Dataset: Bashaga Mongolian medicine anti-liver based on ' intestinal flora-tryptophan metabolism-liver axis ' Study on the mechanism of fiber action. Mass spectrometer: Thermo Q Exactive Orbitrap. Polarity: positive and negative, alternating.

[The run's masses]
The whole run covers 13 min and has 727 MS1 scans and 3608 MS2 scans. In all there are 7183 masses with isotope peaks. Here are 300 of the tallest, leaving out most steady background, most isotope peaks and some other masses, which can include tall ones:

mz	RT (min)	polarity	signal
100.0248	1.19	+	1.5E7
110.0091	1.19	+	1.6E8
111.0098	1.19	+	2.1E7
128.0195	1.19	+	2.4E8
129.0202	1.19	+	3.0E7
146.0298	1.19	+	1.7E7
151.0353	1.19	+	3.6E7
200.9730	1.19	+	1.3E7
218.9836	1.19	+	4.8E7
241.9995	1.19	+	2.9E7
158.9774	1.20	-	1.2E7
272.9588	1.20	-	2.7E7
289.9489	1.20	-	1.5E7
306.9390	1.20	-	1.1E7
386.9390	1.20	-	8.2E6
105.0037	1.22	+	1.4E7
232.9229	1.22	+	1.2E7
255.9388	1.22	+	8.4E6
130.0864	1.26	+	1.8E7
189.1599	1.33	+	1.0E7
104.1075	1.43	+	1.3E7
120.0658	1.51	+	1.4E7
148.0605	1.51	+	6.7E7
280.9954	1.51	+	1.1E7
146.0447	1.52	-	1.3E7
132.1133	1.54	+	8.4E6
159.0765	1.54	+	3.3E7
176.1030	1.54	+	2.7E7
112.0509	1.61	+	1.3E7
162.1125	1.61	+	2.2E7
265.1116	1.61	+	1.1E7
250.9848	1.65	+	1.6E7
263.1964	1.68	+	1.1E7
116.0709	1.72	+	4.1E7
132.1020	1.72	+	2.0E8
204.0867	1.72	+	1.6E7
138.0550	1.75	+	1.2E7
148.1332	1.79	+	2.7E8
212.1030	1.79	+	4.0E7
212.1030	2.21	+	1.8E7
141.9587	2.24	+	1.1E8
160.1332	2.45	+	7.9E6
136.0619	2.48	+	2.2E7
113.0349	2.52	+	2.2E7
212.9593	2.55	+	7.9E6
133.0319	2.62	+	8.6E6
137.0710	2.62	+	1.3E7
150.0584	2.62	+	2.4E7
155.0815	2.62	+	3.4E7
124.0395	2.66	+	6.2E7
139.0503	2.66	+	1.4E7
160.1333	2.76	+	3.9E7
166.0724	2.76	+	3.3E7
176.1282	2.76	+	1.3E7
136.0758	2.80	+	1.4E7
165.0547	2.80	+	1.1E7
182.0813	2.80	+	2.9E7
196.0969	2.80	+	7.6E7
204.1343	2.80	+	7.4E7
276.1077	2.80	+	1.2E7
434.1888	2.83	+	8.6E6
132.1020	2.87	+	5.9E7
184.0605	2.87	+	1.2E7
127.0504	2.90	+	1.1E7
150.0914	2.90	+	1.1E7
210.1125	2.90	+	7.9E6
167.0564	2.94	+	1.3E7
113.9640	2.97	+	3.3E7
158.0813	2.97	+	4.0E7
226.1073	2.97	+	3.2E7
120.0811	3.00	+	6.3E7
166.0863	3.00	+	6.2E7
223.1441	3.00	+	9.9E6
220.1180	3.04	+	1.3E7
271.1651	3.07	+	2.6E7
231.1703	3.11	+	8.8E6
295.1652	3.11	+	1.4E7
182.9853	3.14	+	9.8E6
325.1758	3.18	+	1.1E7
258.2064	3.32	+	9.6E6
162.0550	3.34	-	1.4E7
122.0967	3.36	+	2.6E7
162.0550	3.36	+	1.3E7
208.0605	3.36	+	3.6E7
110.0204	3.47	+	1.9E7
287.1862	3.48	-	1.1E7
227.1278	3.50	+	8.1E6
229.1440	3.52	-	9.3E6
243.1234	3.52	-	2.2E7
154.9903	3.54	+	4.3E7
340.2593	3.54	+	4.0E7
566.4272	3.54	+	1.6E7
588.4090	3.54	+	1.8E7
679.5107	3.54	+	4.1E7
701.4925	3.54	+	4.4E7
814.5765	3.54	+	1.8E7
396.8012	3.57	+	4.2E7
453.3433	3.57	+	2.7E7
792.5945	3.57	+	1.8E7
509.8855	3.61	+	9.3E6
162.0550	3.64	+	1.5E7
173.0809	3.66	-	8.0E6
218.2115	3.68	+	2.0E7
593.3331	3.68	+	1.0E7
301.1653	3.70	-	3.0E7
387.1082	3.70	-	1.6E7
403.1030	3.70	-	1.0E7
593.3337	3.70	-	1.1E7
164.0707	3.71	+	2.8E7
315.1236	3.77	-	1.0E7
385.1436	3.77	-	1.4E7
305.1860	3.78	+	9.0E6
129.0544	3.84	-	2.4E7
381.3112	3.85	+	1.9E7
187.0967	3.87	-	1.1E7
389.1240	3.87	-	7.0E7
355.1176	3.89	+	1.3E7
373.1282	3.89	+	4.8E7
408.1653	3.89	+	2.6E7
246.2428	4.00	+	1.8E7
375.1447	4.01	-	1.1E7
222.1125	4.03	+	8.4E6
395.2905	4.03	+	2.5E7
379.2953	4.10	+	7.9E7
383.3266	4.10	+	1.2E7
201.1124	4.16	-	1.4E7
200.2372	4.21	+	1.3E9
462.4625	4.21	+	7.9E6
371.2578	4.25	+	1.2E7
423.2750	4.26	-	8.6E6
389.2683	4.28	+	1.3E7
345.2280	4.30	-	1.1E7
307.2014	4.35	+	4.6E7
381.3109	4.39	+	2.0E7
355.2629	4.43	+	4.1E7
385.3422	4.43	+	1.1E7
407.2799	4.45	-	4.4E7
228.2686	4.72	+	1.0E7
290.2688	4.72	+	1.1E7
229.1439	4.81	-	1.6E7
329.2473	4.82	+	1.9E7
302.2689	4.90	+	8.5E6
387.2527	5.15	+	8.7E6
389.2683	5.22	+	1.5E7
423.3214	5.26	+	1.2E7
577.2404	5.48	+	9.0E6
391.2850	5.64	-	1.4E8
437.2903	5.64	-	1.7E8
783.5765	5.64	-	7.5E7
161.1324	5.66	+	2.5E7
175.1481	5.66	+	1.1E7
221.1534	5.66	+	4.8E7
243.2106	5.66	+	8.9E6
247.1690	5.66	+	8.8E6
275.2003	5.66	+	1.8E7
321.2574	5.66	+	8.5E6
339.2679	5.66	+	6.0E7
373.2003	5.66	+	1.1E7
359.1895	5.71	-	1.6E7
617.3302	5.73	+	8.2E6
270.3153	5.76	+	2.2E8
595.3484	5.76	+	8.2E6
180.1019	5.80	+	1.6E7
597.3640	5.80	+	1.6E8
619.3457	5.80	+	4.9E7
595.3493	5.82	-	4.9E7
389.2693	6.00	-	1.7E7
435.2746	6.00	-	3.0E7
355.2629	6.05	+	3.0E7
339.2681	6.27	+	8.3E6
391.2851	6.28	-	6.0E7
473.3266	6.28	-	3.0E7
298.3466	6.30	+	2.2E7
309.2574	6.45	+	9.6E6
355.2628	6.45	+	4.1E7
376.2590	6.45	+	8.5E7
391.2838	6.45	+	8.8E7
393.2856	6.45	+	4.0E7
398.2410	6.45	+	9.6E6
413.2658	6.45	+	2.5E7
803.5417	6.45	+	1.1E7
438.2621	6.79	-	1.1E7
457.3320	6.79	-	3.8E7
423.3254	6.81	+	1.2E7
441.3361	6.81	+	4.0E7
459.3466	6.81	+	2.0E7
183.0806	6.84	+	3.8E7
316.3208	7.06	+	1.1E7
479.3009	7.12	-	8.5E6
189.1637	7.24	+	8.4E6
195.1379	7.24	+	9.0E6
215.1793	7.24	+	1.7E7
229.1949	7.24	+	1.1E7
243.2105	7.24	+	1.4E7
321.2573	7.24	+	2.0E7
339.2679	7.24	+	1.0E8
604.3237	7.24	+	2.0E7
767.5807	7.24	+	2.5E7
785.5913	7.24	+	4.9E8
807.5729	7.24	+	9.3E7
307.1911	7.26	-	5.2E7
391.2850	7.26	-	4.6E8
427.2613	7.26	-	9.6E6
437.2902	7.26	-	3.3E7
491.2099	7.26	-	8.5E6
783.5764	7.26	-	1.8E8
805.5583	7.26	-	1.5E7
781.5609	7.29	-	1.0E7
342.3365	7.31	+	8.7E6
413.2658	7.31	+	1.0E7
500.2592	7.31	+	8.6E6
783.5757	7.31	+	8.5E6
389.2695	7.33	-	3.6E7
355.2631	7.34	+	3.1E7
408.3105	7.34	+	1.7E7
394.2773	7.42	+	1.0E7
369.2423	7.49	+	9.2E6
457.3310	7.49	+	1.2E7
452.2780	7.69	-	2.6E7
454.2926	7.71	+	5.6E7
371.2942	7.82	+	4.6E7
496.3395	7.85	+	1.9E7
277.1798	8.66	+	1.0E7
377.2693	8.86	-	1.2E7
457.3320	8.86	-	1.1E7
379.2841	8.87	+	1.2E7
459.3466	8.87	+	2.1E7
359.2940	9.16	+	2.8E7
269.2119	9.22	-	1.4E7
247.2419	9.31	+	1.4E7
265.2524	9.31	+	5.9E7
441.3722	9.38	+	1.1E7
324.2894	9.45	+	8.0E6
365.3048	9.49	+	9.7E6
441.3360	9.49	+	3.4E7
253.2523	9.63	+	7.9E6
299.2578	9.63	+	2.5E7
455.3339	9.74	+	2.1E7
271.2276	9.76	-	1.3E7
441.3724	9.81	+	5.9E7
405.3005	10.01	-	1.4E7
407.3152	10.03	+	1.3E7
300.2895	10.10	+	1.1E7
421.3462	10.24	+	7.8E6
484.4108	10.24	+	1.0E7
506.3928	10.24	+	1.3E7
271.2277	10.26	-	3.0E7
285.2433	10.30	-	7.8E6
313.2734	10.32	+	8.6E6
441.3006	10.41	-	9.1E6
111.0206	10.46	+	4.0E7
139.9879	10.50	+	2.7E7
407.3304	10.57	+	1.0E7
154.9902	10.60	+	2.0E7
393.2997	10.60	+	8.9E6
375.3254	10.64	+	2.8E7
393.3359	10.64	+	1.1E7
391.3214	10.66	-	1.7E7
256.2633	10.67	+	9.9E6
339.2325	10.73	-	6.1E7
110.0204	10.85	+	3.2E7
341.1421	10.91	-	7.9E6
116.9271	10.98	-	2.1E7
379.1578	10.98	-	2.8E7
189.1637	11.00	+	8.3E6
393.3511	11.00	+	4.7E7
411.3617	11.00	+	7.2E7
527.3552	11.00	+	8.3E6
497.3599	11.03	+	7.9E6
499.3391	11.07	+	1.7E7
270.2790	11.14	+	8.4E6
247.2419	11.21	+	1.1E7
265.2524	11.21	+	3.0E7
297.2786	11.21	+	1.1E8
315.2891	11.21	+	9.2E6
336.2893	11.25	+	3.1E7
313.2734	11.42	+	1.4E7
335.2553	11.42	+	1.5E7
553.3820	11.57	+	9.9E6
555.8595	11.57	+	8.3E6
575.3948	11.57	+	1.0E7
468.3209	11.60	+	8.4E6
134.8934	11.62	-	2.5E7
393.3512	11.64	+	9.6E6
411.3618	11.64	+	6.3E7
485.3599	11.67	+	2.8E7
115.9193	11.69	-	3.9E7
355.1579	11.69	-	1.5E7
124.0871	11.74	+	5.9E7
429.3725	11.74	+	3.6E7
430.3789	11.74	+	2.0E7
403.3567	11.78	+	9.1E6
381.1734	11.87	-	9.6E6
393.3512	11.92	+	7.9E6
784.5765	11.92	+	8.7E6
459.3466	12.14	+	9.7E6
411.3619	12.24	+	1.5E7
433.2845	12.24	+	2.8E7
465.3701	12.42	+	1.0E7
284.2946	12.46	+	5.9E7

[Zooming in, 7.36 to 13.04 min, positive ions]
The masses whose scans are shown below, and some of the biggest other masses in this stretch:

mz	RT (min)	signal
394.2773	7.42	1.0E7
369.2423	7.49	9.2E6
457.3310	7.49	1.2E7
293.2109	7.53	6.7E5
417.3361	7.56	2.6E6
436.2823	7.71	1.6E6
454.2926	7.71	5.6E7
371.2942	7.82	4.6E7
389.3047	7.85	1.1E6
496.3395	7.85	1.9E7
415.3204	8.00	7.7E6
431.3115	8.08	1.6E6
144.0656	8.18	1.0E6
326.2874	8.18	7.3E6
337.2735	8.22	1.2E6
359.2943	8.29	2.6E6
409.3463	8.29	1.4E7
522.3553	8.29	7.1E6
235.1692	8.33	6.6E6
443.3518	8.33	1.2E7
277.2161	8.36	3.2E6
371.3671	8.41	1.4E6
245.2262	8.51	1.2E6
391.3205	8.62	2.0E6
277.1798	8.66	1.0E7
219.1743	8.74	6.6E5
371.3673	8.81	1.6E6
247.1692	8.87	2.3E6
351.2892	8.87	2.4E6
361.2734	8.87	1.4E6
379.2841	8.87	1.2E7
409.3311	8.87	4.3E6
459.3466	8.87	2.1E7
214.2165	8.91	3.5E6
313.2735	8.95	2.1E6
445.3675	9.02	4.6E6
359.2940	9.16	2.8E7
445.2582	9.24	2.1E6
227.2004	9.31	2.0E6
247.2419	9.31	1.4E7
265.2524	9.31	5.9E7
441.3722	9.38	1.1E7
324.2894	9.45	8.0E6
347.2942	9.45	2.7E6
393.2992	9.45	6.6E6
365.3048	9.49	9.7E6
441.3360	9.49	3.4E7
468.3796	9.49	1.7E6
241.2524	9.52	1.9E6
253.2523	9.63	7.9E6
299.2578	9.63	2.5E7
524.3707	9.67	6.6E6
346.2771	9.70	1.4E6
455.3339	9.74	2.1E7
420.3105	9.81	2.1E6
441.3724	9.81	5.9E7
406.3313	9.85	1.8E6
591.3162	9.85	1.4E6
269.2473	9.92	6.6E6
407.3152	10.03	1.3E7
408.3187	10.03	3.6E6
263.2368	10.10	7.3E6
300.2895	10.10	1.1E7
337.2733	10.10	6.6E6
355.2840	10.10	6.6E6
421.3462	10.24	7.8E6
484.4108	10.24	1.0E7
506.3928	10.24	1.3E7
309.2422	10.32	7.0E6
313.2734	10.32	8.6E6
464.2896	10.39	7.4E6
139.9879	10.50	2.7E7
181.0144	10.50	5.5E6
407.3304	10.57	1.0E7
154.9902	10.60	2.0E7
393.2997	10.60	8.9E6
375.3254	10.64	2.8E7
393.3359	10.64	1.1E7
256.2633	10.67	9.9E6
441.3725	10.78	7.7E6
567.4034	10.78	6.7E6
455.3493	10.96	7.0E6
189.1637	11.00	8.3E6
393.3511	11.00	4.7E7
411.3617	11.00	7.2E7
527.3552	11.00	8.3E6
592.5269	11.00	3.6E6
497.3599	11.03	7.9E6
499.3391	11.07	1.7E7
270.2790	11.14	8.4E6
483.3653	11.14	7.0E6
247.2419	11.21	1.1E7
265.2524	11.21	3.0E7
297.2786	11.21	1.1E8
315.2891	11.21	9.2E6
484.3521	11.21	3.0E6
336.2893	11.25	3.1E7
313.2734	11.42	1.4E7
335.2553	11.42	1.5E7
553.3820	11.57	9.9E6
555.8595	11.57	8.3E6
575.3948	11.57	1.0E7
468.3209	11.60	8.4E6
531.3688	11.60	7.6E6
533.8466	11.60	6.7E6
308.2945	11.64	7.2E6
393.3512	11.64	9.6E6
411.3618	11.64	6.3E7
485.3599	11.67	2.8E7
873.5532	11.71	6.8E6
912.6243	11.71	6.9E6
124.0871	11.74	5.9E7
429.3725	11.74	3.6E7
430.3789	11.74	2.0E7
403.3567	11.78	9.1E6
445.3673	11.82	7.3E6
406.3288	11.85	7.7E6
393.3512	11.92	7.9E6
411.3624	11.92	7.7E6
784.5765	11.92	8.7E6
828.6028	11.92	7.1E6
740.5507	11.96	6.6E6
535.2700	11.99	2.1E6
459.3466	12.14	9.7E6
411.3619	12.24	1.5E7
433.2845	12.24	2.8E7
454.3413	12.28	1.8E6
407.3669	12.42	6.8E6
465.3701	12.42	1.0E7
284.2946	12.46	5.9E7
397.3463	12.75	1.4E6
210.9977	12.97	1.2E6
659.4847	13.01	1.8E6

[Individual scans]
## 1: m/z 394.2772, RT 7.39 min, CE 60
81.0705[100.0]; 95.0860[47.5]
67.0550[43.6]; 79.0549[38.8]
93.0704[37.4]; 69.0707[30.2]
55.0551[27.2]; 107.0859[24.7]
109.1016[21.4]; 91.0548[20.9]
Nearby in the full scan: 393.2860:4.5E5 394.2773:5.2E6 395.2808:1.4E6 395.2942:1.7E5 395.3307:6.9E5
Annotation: Likely formula C23H39NO2S ([M+H]+, ion C23H40NO2S+). Likely class: Prenol lipids.
Structure candidates for C23H39NO2S [M+H]+, most likely first: S-geranylgeranyl-cysteine, CC(C)=CCCC(C)=CCCC(C)=CCCC(C)=CCSCC(N)C(=O)O (18%); CC(C)=CCCC(C)=CCCC(C)=CCCC(C)=CCNC(CS)C(=O)O (10%); CC(C)=CCCC(C)=CCC(C=C(C)CCC=C(C)C)OC(=O)C(N)CS (4%); not listed (68%)
Annotated peaks: 55.0551 C4H7+; 67.0550 C5H7+; 69.0707 C5H9+; 79.0549 C6H7+; 81.0705 C6H9+; 91.0548 C7H7+; 93.0704 C7H9+; 95.0860 C7H11+; 107.0859 C8H11+; 109.1016 C8H13+

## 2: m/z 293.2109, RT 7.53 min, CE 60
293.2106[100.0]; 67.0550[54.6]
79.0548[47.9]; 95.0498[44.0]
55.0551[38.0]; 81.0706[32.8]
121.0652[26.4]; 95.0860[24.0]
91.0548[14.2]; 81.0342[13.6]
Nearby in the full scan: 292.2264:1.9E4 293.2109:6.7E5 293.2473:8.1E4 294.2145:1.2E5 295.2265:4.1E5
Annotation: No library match. Formula: undetermined. Low-mass fragments fit 121.0652 C8H9O+, 95.0860 C7H11+, 95.0498 C6H7O+, 91.0548 C7H7+, 81.0706 C6H9+, 81.0342 C5H5O+, 79.0548 C6H7+.

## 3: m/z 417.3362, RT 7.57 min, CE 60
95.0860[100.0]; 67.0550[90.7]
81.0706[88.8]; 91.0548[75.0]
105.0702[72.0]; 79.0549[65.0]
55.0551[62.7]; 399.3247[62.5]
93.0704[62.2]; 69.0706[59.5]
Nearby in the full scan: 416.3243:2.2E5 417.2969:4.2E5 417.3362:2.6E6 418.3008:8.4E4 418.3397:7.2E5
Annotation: The ion is C27H45O3+. Likely class: Steroids and steroid derivatives.
Annotated peaks: 55.0551 C4H7+; 67.0550 C5H7+; 69.0706 C5H9+; 79.0549 C6H7+; 81.0706 C6H9+; 91.0548 C7H7+; 93.0704 C7H9+; 95.0860 C7H11+; 105.0702 C8H9+

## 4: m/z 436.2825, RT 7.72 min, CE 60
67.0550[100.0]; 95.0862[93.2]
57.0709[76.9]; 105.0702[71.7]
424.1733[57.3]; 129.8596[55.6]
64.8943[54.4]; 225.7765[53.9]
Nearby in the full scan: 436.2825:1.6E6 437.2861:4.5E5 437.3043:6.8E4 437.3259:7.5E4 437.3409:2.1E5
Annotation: Best ion formula, uncertain: C21H43NO6P+. Another ion of the same compound would help confirm this.
Annotated peaks: 57.0709 C4H9+; 67.0550 C5H7+; 95.0862 C7H11+; 105.0702 C8H9+

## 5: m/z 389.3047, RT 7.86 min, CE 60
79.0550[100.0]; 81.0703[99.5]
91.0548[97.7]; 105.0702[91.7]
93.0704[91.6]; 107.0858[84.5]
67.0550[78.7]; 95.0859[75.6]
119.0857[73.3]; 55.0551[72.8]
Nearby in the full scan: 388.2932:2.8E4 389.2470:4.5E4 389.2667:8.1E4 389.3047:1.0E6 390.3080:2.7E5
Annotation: The ion is C25H41O3+.
Annotated peaks: 55.0551 C4H7+; 67.0550 C5H7+; 79.0550 C6H7+; 81.0703 C6H9+; 91.0548 C7H7+; 93.0704 C7H9+; 95.0859 C7H11+; 105.0702 C8H9+; 107.0858 C8H11+; 119.0857 C9H11+

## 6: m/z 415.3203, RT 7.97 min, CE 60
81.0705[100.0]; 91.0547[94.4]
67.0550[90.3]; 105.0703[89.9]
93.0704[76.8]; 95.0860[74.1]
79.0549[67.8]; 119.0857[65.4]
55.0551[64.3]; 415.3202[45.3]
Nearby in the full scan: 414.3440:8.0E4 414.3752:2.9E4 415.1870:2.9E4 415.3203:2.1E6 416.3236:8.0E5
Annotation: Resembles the [M+H]+ spectrum of Zizyberanalic acid (C=C(C)C1CCC2(C(=O)O)CCC3(C)C(CCC4C5(C)C(C=O)C(O)C(C)(C)C5CCC43C)C12, m/z 471.3469); the precursor differs by -C3H4O. Ion C27H43O3+, neutral C27H42O3. Treat the relationship as a lead only.
Annotated peaks: 55.0551 C4H7+; 67.0550 C5H7+; 79.0549 C6H7+; 81.0705 C6H9+; 91.0547 C7H7+; 93.0704 C7H9+; 95.0860 C7H11+; 105.0703 C8H9+; 119.0857 C9H11+; 415.3202 precursor

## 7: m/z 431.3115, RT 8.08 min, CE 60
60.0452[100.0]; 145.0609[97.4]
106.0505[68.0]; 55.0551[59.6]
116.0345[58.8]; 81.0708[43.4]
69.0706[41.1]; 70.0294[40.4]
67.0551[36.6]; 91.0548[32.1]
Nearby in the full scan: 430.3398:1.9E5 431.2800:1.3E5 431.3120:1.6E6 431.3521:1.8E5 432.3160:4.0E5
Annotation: Likely formula C22H42N2O6 ([M+H]+, ion C22H43N2O6+). Likely class: Carboxylic acids and derivatives.
Structure candidates for C22H42N2O6 [M+H]+, most likely first: N-3-hydroxy-13-methyl-hexadecanoyl glycyl-serine, CC(C)CCCCCCCCCCCC(O)CC(=O)NCC(=O)NC(CO)C(=O)O (10%); not listed (90%)
Annotated peaks: 55.0551 C4H7+; 60.0452 C2H6NO+; 67.0551 C5H7+; 69.0706 C5H9+; 70.0294 C3H4NO+; 81.0708 C6H9+; 91.0548 C7H7+; 106.0505 C3H8NO3+; 116.0345 C4H6NO3+; 145.0609 C5H9N2O3+

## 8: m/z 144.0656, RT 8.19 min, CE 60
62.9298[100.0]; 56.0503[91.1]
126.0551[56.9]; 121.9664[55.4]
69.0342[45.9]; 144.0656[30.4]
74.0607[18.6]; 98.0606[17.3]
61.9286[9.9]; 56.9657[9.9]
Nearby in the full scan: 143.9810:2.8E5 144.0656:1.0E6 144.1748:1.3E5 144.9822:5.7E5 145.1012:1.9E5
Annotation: The ion is C6H10NO3+.
Annotated peaks: 56.0503 C3H6N+ (loss of C3H4O3); 69.0342 C4H5O+ (loss of C2H5NO2); 74.0607 C3H8NO+ (loss of C3H2O2); 98.0606 C5H8NO+ (loss of CH2O2); 126.0551 C6H8NO2+ (loss of H2O); 144.0656 precursor

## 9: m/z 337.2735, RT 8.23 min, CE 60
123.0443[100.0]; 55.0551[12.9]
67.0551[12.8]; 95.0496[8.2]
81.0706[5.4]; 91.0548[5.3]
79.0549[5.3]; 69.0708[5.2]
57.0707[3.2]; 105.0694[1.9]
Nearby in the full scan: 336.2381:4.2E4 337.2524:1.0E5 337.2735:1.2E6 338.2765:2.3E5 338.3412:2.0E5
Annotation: Likely formula C21H36O3 ([M+H]+, ion C21H37O3+).
Annotated peaks: 55.0551 C4H7+; 67.0551 C5H7+; 69.0708 C5H9+; 79.0549 C6H7+; 81.0706 C6H9+; 91.0548 C7H7+; 95.0496 C6H7O+; 123.0443 C7H7O2+

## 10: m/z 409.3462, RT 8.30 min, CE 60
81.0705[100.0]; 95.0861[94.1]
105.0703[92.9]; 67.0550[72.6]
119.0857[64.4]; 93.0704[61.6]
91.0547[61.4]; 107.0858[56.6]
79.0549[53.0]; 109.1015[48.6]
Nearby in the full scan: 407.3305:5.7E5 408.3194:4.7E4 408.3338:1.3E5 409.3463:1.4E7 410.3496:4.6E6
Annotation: The ion is C29H45O+.
Annotated peaks: 67.0550 C5H7+; 79.0549 C6H7+; 81.0705 C6H9+; 91.0547 C7H7+; 93.0704 C7H9+; 95.0861 C7H11+; 105.0703 C8H9+; 107.0858 C8H11+; 109.1015 C8H13+; 119.0857 C9H11+

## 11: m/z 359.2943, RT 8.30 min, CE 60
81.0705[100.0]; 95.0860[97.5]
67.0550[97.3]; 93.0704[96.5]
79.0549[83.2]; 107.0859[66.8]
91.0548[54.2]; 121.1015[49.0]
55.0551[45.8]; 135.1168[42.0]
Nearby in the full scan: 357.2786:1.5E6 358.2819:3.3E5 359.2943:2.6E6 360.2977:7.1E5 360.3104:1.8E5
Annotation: The ion is C24H39O2+.
Annotated peaks: 55.0551 C4H7+; 67.0550 C5H7+; 79.0549 C6H7+; 81.0705 C6H9+; 91.0548 C7H7+; 93.0704 C7H9+; 95.0860 C7H11+; 107.0859 C8H11+; 121.1015 C9H13+; 135.1168 C10H15+

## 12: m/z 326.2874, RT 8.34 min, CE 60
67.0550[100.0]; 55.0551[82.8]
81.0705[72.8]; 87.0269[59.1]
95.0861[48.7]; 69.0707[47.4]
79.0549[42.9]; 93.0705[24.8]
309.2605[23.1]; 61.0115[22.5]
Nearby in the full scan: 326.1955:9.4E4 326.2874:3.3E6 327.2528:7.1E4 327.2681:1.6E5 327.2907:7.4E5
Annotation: The ion is C20H40NS+.
Annotated peaks: 55.0551 C4H7+; 61.0115 C2H5S+; 67.0550 C5H7+; 69.0707 C5H9+; 79.0549 C6H7+; 81.0705 C6H9+; 87.0269 C4H7S+; 93.0705 C7H9+; 95.0861 C7H11+

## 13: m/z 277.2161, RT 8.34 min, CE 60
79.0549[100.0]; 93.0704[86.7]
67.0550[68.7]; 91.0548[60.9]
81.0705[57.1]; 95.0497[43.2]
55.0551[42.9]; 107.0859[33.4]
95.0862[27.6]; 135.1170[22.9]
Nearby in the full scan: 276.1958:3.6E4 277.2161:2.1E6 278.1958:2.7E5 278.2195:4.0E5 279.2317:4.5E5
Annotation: The ion is C18H29O2+.
Annotated peaks: 55.0551 C4H7+; 67.0550 C5H7+; 79.0549 C6H7+; 81.0705 C6H9+; 91.0548 C7H7+; 93.0704 C7H9+; 95.0497 C6H7O+; 95.0862 C7H11+; 107.0859 C8H11+; 135.1170 C10H15+

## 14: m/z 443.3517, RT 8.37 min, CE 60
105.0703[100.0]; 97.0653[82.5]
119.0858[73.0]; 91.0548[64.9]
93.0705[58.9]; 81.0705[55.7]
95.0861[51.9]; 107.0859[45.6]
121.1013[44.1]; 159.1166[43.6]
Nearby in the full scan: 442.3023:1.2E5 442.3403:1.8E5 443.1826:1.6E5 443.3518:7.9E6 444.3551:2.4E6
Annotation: The ion is C29H47O3+.
Annotated peaks: 81.0705 C6H9+; 91.0548 C7H7+; 93.0705 C7H9+; 95.0861 C7H11+; 97.0653 C6H9O+; 105.0703 C8H9+; 107.0859 C8H11+; 119.0858 C9H11+; 121.1013 C9H13+; 159.1166 C12H15+

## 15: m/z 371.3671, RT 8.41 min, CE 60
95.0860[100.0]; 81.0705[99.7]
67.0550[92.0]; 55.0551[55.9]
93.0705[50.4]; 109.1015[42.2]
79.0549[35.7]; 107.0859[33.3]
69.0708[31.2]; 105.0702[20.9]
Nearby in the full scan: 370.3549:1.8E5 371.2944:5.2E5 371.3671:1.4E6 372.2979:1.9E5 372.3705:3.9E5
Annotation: The ion is C27H47+.
Annotated peaks: 55.0551 C4H7+; 67.0550 C5H7+; 69.0708 C5H9+; 79.0549 C6H7+; 81.0705 C6H9+; 93.0705 C7H9+; 95.0860 C7H11+; 105.0702 C8H9+; 107.0859 C8H11+; 109.1015 C8H13+

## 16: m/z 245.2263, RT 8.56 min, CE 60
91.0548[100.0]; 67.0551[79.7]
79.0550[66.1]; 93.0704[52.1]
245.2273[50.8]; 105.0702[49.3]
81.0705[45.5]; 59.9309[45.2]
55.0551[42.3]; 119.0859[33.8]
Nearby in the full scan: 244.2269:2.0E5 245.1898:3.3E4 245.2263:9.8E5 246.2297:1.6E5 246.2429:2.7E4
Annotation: The ion is C18H29+.
Annotated peaks: 55.0551 C4H7+; 67.0551 C5H7+; 79.0550 C6H7+; 81.0705 C6H9+; 91.0548 C7H7+; 93.0704 C7H9+; 105.0702 C8H9+; 119.0859 C9H11+; 245.2273 precursor

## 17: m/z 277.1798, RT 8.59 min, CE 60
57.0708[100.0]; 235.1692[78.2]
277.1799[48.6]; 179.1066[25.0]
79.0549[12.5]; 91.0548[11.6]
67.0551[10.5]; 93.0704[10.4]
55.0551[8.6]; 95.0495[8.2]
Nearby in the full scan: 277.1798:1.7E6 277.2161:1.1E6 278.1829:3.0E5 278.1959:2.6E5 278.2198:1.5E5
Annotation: The ion is C17H25O3+.
Annotated peaks: 55.0551 C4H7+; 57.0708 C4H9+; 67.0551 C5H7+; 79.0549 C6H7+; 91.0548 C7H7+; 93.0704 C7H9+; 95.0495 C6H7O+; 179.1066 C11H15O2+ (loss of C6H10O); 277.1799 precursor

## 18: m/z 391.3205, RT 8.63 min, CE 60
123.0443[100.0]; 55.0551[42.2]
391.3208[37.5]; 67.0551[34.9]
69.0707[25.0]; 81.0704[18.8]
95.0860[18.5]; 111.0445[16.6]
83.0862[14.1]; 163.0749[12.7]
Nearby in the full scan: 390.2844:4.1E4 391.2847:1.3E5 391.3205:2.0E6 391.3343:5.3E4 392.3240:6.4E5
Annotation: The ion is C25H43O3+.
Annotated peaks: 55.0551 C4H7+; 67.0551 C5H7+; 69.0707 C5H9+; 81.0704 C6H9+; 83.0862 C6H11+; 95.0860 C7H11+; 111.0445 C6H7O2+; 123.0443 C7H7O2+; 391.3208 precursor

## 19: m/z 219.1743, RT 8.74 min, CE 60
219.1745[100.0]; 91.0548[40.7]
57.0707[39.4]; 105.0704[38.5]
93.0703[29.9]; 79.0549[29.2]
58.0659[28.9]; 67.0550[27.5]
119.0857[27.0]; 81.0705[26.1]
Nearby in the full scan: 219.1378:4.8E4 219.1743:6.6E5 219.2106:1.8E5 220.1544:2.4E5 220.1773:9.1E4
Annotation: The ion is C15H23O+.
Annotated peaks: 57.0707 C4H9+; 67.0550 C5H7+; 79.0549 C6H7+; 81.0705 C6H9+; 91.0548 C7H7+; 93.0703 C7H9+; 105.0704 C8H9+; 119.0857 C9H11+; 219.1745 precursor

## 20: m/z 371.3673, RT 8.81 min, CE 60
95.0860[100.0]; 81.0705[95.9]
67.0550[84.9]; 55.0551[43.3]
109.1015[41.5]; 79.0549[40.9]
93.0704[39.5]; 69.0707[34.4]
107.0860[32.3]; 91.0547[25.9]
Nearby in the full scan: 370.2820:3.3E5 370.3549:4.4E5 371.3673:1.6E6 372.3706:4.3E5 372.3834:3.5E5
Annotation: The ion is C27H47+.
Annotated peaks: 55.0551 C4H7+; 67.0550 C5H7+; 69.0707 C5H9+; 79.0549 C6H7+; 81.0705 C6H9+; 91.0547 C7H7+; 93.0704 C7H9+; 95.0860 C7H11+; 107.0860 C8H11+; 109.1015 C8H13+

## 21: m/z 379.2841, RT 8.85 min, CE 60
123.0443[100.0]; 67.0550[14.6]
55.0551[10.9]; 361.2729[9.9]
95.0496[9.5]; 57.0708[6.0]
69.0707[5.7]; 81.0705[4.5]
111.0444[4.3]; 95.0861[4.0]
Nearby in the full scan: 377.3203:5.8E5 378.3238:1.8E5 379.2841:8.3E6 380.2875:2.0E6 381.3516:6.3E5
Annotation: The ion is C23H39O4+.
Annotated peaks: 55.0551 C4H7+; 57.0708 C4H9+; 67.0550 C5H7+; 69.0707 C5H9+; 81.0705 C6H9+; 95.0496 C6H7O+; 111.0444 C6H7O2+; 123.0443 C7H7O2+

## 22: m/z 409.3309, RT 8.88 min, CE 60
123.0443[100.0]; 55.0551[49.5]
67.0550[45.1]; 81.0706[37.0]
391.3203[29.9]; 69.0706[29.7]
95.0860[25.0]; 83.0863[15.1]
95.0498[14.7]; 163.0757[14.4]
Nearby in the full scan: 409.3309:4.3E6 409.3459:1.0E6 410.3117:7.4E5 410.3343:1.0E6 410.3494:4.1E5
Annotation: Likely formula C25H44O4 ([M+H]+, ion C25H45O4+). Likely class: Fatty Acyls.
Annotated peaks: 55.0551 C4H7+; 67.0550 C5H7+; 69.0706 C5H9+; 81.0706 C6H9+; 83.0863 C6H11+; 95.0498 C6H7O+; 95.0860 C7H11+; 123.0443 C7H7O2+; 163.0757 C10H11O2+

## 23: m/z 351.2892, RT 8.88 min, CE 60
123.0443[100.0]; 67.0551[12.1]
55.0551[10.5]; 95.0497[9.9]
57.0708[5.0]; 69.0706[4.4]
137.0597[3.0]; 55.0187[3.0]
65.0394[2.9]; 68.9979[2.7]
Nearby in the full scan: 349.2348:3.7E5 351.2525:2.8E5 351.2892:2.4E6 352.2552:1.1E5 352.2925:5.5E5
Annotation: Likely formula C22H38O3 ([M+H]+, ion C22H39O3+). Likely class: Fatty Acyls.
Structure candidates for C22H38O3 [M+H]+, most likely first: 5-(15-hydroxyhexadecyl)benzene-1,3-diol, CC(O)CCCCCCCCCCCCCCc1cc(O)cc(O)c1 (19%); CCCCCCCCCCCCCCC(O)Cc1cc(O)cc(O)c1 (in silico) (10%); not listed (71%)
Annotated peaks: 55.0551 C4H7+; 57.0708 C4H9+; 67.0551 C5H7+; 69.0706 C5H9+; 95.0497 C6H7O+; 123.0443 C7H7O2+

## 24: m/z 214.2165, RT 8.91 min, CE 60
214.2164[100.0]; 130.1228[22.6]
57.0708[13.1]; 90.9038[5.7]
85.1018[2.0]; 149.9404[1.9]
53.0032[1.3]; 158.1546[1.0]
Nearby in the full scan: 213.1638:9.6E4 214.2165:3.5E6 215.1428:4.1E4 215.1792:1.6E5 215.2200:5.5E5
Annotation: Likely formula C13H27NO ([M+H]+, ion C13H28NO+).
Structure candidates for C13H27NO [M+H]+, most likely first: N-hexylheptanamide, CCCCCCNC(=O)CCCCCC (14%); not listed (86%)
Annotated peaks: 57.0708 C4H9+; 85.1018 C6H13+; 130.1228 C7H16NO+ (loss of C6H12); 158.1546 C9H20NO+ (loss of C4H8); 214.2164 precursor

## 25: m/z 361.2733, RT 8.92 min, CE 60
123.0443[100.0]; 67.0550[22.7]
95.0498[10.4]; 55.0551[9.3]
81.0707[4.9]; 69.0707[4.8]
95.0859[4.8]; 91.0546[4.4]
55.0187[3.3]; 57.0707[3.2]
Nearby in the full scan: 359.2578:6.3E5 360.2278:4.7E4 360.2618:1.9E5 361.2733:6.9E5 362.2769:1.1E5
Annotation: The ion is C23H37O3+.
Annotated peaks: 55.0551 C4H7+; 67.0550 C5H7+; 69.0707 C5H9+; 81.0707 C6H9+; 91.0546 C7H7+; 95.0498 C6H7O+; 95.0859 C7H11+; 123.0443 C7H7O2+

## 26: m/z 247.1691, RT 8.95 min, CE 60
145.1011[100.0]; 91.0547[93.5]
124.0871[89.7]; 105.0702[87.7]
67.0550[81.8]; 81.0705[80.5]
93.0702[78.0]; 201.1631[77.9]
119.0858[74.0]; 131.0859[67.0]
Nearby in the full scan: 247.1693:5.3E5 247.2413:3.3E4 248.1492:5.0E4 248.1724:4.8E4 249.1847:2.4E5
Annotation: The ion is C16H23O2+.
Annotated peaks: 67.0550 C5H7+; 81.0705 C6H9+; 91.0547 C7H7+; 93.0702 C7H9+; 105.0702 C8H9+; 119.0858 C9H11+; 131.0859 C10H11+; 145.1011 C11H13+

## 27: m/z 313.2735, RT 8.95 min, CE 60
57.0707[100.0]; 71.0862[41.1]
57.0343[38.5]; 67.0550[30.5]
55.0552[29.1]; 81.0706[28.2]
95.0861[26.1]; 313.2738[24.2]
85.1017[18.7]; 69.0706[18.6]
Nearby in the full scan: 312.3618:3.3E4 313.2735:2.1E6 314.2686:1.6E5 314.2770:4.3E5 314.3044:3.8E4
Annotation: [M+H-H2O]+ of MG 16:0, C19H38O4.
Annotated peaks: 55.0552 C4H7+; 57.0343 C3H5O+; 57.0707 C4H9+; 67.0550 C5H7+; 69.0706 C5H9+; 71.0862 C5H11+; 81.0706 C6H9+; 85.1017 C6H13+; 95.0861 C7H11+; 313.2738 precursor

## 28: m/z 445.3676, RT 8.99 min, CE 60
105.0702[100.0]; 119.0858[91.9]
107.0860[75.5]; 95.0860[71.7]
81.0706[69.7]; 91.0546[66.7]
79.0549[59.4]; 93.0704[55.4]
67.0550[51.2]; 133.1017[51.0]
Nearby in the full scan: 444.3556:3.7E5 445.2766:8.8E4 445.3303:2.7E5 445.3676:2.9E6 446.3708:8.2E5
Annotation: The ion is C29H49O3+.
Annotated peaks: 67.0550 C5H7+; 79.0549 C6H7+; 81.0706 C6H9+; 91.0546 C7H7+; 93.0704 C7H9+; 95.0860 C7H11+; 105.0702 C8H9+; 107.0860 C8H11+; 119.0858 C9H11+; 133.1017 C10H13+

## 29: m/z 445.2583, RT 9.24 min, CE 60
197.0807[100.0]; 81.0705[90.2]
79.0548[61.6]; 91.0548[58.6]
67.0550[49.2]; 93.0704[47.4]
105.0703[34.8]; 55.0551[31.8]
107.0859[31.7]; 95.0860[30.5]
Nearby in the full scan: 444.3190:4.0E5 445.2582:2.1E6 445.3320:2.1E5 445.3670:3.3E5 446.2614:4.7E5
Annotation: The ion is C26H37O6+.
Annotated peaks: 55.0551 C4H7+; 67.0550 C5H7+; 79.0548 C6H7+; 81.0705 C6H9+; 91.0548 C7H7+; 93.0704 C7H9+; 95.0860 C7H11+; 105.0703 C8H9+; 107.0859 C8H11+; 197.0807 C10H13O4+

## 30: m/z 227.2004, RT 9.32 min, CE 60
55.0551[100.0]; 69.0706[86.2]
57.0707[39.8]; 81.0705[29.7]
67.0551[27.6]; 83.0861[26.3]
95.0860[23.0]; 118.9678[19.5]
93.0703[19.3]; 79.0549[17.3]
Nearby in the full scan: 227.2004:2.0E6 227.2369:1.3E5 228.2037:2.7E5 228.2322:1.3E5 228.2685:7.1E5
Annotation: The ion is C14H27O2+.
Annotated peaks: 55.0551 C4H7+; 57.0707 C4H9+; 67.0551 C5H7+; 69.0706 C5H9+; 79.0549 C6H7+; 81.0705 C6H9+; 83.0861 C6H11+; 93.0703 C7H9+; 95.0860 C7H11+

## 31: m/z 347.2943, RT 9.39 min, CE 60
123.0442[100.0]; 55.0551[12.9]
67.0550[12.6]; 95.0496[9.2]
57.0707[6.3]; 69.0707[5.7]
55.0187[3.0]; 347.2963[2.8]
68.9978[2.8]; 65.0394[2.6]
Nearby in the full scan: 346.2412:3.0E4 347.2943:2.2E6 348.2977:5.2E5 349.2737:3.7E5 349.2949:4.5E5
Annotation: The ion is C23H39O2+.
Structure candidates for C23H38O2 [M+H]+, most likely first: 2-heptadecylcyclohexa-2,5-diene-1,4-dione, CCCCCCCCCCCCCCCCCC1=CC(=O)C=CC1=O (28%); 4-[(Z)-heptadec-10-enyl]benzene-1,2-diol, CCCCCCC=CCCCCCCCCCc1ccc(O)c(O)c1 (9%); heptadecenylresorcinol, CCCCCCCCCCCCCCCC=Cc1c(O)cccc1O (3%); not listed (60%)
Annotated peaks: 55.0551 C4H7+; 57.0707 C4H9+; 67.0550 C5H7+; 69.0707 C5H9+; 95.0496 C6H7O+; 123.0442 C7H7O2+; 347.2963 precursor

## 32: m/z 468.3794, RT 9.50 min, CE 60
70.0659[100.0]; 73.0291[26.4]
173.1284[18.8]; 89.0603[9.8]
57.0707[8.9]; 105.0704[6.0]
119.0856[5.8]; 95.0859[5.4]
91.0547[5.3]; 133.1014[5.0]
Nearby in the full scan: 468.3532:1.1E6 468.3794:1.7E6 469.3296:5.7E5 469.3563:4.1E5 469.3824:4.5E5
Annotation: Best ion formula, uncertain: C26H50N3O4+.
Annotated peaks: 57.0707 C4H9+; 70.0659 C4H8N+; 73.0291 C3H5O2+; 91.0547 C7H7+; 95.0859 C7H11+; 105.0704 C8H9+; 119.0856 C9H11+; 133.1014 C10H13+; 173.1284 C8H17N2O2+

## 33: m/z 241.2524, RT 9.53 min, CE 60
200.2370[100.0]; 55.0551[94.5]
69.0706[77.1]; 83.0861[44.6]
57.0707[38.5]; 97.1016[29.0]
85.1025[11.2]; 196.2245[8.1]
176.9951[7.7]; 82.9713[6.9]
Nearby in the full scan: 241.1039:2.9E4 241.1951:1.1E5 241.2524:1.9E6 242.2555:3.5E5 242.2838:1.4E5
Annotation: Likely formula C16H32O ([M+H]+, ion C16H33O+).
Structure candidates for C16H32O [M+H]+, most likely first: 1,2-epoxyhexadecane, CCCCCCCCCCCCCCC1CO1 (14%); not listed (86%)
Annotated peaks: 55.0551 C4H7+; 57.0707 C4H9+; 69.0706 C5H9+; 83.0861 C6H11+; 85.1025 C6H13+; 97.1016 C7H13+

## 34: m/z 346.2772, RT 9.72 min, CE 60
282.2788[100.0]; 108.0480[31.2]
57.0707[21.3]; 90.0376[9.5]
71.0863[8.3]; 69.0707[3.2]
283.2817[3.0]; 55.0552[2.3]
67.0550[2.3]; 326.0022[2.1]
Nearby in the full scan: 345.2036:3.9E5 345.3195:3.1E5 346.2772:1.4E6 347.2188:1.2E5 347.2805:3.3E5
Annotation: Best ion formula, uncertain: C19H40NO2S+.

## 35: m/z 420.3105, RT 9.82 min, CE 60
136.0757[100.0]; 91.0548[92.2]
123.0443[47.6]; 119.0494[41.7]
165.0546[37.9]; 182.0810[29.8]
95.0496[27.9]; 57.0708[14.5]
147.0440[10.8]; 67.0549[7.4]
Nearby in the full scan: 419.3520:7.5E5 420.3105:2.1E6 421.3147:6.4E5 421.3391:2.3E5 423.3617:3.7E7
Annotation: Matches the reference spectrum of Tyr-C16:0. Formula C25H41NO4, ion [M+H]+, structure CCCCCCCCCCCCCCCC(=O)NC(Cc1ccc(O)cc1)C(=O)O. Branching and double-bond position are not determined by this spectrum. (Organic acids and derivatives > Carboxylic acids and derivatives).
Annotated peaks: 57.0708 C4H9+; 67.0549 C5H7+; 91.0548 C7H7+; 95.0496 C6H7O+; 119.0494 C8H7O+; 123.0443 C7H7O2+; 136.0757 C8H10NO+; 147.0440 C9H7O2+; 165.0546 C9H9O3+; 182.0810 C9H12NO3+

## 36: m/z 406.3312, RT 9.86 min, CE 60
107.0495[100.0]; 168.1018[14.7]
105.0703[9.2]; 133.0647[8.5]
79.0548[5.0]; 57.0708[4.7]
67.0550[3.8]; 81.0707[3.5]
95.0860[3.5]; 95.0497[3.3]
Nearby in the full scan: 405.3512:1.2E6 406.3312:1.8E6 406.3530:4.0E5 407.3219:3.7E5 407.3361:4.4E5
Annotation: Likely formula C25H43NO3 ([M+H]+, ion C25H44NO3+). Likely class: Benzene and substituted derivatives.
Structure candidates for C25H43NO3 [M+H]+, most likely first: CCCCCCCCCCCCCCCC(=O)NC(CO)Cc1ccc(O)cc1 (in silico) (17%); not listed (83%)
Annotated peaks: 57.0708 C4H9+; 79.0548 C6H7+; 105.0703 C8H9+; 107.0495 C7H7O+; 133.0647 C9H9O+; 168.1018 C9H14NO2+

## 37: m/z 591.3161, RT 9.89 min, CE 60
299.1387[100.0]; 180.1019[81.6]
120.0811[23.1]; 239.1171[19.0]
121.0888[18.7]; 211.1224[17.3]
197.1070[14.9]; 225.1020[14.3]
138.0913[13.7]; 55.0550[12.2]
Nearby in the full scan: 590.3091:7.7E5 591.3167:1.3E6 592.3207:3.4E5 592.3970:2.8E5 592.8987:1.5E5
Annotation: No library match. Formula: undetermined. Low-mass fragments fit 120.0811 C8H10N+.

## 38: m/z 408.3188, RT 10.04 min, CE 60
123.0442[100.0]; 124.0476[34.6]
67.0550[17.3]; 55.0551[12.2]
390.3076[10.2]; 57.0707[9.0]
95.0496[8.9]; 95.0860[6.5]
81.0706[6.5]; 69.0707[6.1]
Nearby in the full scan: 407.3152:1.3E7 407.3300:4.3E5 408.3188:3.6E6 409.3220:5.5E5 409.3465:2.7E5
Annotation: Likely formula C25H42O4 ([M+H]+, ion C25H43O4+). The selected precursor is its M+1 isotope peak.

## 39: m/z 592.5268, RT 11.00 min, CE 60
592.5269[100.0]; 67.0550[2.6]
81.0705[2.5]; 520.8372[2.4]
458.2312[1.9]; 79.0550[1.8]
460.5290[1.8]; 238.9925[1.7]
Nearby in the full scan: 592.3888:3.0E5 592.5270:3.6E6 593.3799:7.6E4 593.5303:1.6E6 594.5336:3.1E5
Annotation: The ion is C35H71NNaO4+. Another ion of the same compound would help confirm this.

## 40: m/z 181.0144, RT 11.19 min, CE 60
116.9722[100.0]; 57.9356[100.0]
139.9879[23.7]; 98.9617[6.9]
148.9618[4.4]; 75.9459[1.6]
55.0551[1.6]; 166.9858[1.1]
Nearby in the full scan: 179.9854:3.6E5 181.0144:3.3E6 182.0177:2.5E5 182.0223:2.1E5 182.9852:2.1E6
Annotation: Reads as inorganic or metal-containing ion.

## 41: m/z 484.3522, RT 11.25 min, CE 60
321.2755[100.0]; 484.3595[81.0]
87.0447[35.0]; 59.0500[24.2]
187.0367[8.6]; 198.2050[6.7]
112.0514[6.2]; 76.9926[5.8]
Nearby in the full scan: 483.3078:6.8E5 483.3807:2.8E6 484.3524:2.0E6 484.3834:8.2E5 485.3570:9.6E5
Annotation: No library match. Formula: undetermined. Low-mass fragments fit 112.0514 C4H6N3O+, 87.0447 C4H7O2+.

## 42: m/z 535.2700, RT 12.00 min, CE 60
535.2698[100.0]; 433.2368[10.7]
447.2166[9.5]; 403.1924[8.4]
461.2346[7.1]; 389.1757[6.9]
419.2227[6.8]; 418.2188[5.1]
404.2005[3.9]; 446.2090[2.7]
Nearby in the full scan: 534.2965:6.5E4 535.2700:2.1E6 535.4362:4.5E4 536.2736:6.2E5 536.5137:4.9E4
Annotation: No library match. Formula: undetermined.

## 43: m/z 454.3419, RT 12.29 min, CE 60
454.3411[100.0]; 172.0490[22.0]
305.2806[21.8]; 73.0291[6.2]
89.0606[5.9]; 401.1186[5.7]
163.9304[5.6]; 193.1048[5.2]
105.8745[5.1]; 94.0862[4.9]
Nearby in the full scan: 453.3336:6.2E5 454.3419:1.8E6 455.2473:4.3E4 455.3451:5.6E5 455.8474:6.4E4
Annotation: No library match. Formula: undetermined. Low-mass fragments fit 89.0606 C4H9O2+, 73.0291 C3H5O2+.

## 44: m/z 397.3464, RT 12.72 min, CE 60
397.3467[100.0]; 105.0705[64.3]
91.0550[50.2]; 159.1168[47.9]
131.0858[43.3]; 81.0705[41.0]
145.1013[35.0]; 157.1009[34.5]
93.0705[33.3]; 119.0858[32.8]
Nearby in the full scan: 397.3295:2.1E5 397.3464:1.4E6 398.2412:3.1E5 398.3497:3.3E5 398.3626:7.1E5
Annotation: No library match. Formula: undetermined. Low-mass fragments fit 145.1013 C11H13+, 131.0858 C10H11+, 119.0858 C9H11+, 105.0705 C8H9+, 93.0705 C7H9+, 91.0550 C7H7+, 81.0705 C6H9+.

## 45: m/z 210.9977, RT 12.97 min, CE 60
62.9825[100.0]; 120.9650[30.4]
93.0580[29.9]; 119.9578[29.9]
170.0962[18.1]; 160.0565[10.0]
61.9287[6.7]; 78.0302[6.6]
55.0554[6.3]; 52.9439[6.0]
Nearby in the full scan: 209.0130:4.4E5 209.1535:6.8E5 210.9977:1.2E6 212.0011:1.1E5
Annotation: Reads as inorganic or metal-containing ion.

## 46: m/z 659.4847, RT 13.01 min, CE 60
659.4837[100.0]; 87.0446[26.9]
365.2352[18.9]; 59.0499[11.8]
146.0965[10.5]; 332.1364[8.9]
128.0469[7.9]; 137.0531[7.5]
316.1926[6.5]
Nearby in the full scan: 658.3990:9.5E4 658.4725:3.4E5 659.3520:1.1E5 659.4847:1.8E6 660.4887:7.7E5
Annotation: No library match. Formula: undetermined. Low-mass fragments fit 87.0446 C4H7O2+, 59.0499 C3H7O+.

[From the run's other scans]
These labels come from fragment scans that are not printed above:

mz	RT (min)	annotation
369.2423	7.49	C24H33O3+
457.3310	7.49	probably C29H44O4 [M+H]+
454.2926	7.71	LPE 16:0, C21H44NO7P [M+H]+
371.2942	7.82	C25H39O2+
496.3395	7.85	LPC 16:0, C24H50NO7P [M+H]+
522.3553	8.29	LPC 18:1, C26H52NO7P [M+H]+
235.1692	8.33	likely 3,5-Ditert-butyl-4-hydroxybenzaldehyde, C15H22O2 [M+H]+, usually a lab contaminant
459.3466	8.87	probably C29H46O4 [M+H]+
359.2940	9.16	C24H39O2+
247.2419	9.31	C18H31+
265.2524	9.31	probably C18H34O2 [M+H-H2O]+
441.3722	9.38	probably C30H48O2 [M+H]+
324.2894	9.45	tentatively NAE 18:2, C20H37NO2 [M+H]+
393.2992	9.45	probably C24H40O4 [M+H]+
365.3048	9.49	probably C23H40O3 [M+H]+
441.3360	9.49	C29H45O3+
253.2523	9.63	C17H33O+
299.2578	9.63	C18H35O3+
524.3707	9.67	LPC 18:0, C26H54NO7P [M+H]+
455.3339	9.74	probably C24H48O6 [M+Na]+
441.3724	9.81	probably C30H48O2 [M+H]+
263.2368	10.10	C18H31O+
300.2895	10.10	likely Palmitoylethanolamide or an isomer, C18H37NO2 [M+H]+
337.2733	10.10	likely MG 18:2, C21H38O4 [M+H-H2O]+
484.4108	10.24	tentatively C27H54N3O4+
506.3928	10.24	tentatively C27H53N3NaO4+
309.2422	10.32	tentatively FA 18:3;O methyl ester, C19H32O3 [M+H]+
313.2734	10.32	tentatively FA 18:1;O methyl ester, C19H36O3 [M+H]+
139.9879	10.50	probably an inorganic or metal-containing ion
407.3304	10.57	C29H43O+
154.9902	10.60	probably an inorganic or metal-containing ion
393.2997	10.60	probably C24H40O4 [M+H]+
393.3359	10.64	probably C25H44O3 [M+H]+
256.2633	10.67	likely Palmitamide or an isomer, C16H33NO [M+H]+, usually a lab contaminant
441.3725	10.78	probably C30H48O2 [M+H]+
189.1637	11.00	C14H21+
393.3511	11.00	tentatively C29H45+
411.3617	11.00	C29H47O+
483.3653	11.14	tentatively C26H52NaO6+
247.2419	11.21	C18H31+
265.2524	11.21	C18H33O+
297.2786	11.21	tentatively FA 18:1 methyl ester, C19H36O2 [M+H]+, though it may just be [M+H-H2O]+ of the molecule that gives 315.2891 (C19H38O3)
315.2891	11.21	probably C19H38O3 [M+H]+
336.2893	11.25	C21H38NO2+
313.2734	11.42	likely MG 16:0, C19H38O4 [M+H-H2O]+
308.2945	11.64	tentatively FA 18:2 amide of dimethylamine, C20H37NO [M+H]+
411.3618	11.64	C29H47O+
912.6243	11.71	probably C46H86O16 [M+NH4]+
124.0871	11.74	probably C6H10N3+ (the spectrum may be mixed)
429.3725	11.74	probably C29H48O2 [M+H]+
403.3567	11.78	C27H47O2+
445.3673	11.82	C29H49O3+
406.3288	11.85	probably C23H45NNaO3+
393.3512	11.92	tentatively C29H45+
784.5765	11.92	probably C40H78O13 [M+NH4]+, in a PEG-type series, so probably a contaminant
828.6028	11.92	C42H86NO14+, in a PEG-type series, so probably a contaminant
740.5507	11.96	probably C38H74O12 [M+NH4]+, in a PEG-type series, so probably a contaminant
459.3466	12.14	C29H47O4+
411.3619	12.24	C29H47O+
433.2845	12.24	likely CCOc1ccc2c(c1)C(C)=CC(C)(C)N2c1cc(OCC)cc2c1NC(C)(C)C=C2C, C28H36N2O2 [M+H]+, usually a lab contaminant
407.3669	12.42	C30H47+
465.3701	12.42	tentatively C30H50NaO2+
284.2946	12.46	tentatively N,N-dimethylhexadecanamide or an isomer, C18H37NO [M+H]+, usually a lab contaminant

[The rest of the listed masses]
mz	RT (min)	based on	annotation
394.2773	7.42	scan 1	probably C23H39NO2S [M+H]+
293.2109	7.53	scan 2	unknown
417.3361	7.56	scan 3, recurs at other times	C27H45O3+ (perhaps background, or a peak's tail)
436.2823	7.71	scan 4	tentatively C21H43NO6P+
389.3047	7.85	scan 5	C25H41O3+
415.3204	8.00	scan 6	probably C27H42O3 [M+H]+
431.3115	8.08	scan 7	probably C22H42N2O6 [M+H]+
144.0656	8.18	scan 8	C6H10NO3+
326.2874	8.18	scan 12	C20H40NS+
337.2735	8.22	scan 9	probably C21H36O3 [M+H]+
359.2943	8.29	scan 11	C24H39O2+
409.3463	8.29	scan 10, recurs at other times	C29H45O+ (perhaps background, or a peak's tail)
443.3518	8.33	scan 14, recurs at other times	C29H47O3+ (perhaps background, or a peak's tail)
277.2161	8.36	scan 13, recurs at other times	C18H29O2+ (perhaps background, or a peak's tail)
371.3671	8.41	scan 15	C27H47+
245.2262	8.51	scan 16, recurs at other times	C18H29+ (perhaps background, or a peak's tail)
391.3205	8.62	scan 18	C25H43O3+
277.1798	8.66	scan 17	C17H25O3+
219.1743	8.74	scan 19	C15H23O+
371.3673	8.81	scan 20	C27H47+
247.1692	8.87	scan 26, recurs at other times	C16H23O2+ (perhaps background, or a peak's tail)
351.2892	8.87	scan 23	probably C22H38O3 [M+H]+
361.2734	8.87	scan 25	C23H37O3+
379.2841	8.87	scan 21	C23H39O4+
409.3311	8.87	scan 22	probably C25H44O4 [M+H]+
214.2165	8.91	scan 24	probably C13H27NO [M+H]+
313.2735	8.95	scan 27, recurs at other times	MG 16:0, C19H38O4 [M+H-H2O]+ (perhaps background, or a peak's tail)
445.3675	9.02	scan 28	C29H49O3+
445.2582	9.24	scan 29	C26H37O6+
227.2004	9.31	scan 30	C14H27O2+
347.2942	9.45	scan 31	C23H39O2+
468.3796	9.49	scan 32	tentatively C26H50N3O4+
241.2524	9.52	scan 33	probably C16H32O [M+H]+
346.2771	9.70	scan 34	tentatively C19H40NO2S+
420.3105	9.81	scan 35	putatively Tyr-C16:0 or an isomer, C25H41NO4 [M+H]+
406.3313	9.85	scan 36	probably C25H43NO3 [M+H]+
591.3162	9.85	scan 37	unknown
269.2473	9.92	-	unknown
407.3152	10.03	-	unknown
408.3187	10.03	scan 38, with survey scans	probably an isotope peak of 407.3152
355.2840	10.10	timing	probably [M+H]+ of the molecule that gives 337.2733 (likely MG 18:2)
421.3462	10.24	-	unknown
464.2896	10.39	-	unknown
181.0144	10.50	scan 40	probably an inorganic or metal-containing ion
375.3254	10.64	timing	probably [M+H-H2O]+ of the molecule that gives 393.3359 (C25H44O3)
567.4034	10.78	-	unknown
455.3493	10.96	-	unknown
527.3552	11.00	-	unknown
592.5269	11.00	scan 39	probably C35H71NNaO4+
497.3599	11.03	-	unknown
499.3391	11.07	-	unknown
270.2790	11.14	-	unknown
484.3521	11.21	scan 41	unknown
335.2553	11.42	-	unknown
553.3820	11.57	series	probably a PEG-type polymer or detergent, one of a series 44.026 Da apart in neutral mass
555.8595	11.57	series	probably a PEG-type polymer or detergent, one of a series 44.026 Da apart in neutral mass
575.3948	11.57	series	probably a PEG-type polymer or detergent, one of a series 44.026 Da apart in neutral mass
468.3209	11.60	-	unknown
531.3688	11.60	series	probably a PEG-type polymer or detergent, one of a series 44.026 Da apart in neutral mass
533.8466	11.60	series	probably a PEG-type polymer or detergent, one of a series 44.026 Da apart in neutral mass
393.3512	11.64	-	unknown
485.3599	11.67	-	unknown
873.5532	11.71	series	probably a PEG-type polymer or detergent, one of a series 44.026 Da apart in neutral mass
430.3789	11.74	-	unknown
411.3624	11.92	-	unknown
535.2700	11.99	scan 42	unknown
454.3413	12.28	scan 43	unknown
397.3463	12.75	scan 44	unknown
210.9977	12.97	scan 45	probably an inorganic or metal-containing ion
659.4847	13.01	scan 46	unknown

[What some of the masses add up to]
- At 10.10 min, 2 masses probably come from one molecule, likely MG 18:2 (C21H38O4): 337.2733 [M+H-H2O]+ and 355.2840 [M+H]+.
- At 10.64 min, 2 masses probably come from one molecule, C25H44O3: 393.3359 [M+H]+ and 375.3254 [M+H-H2O]+.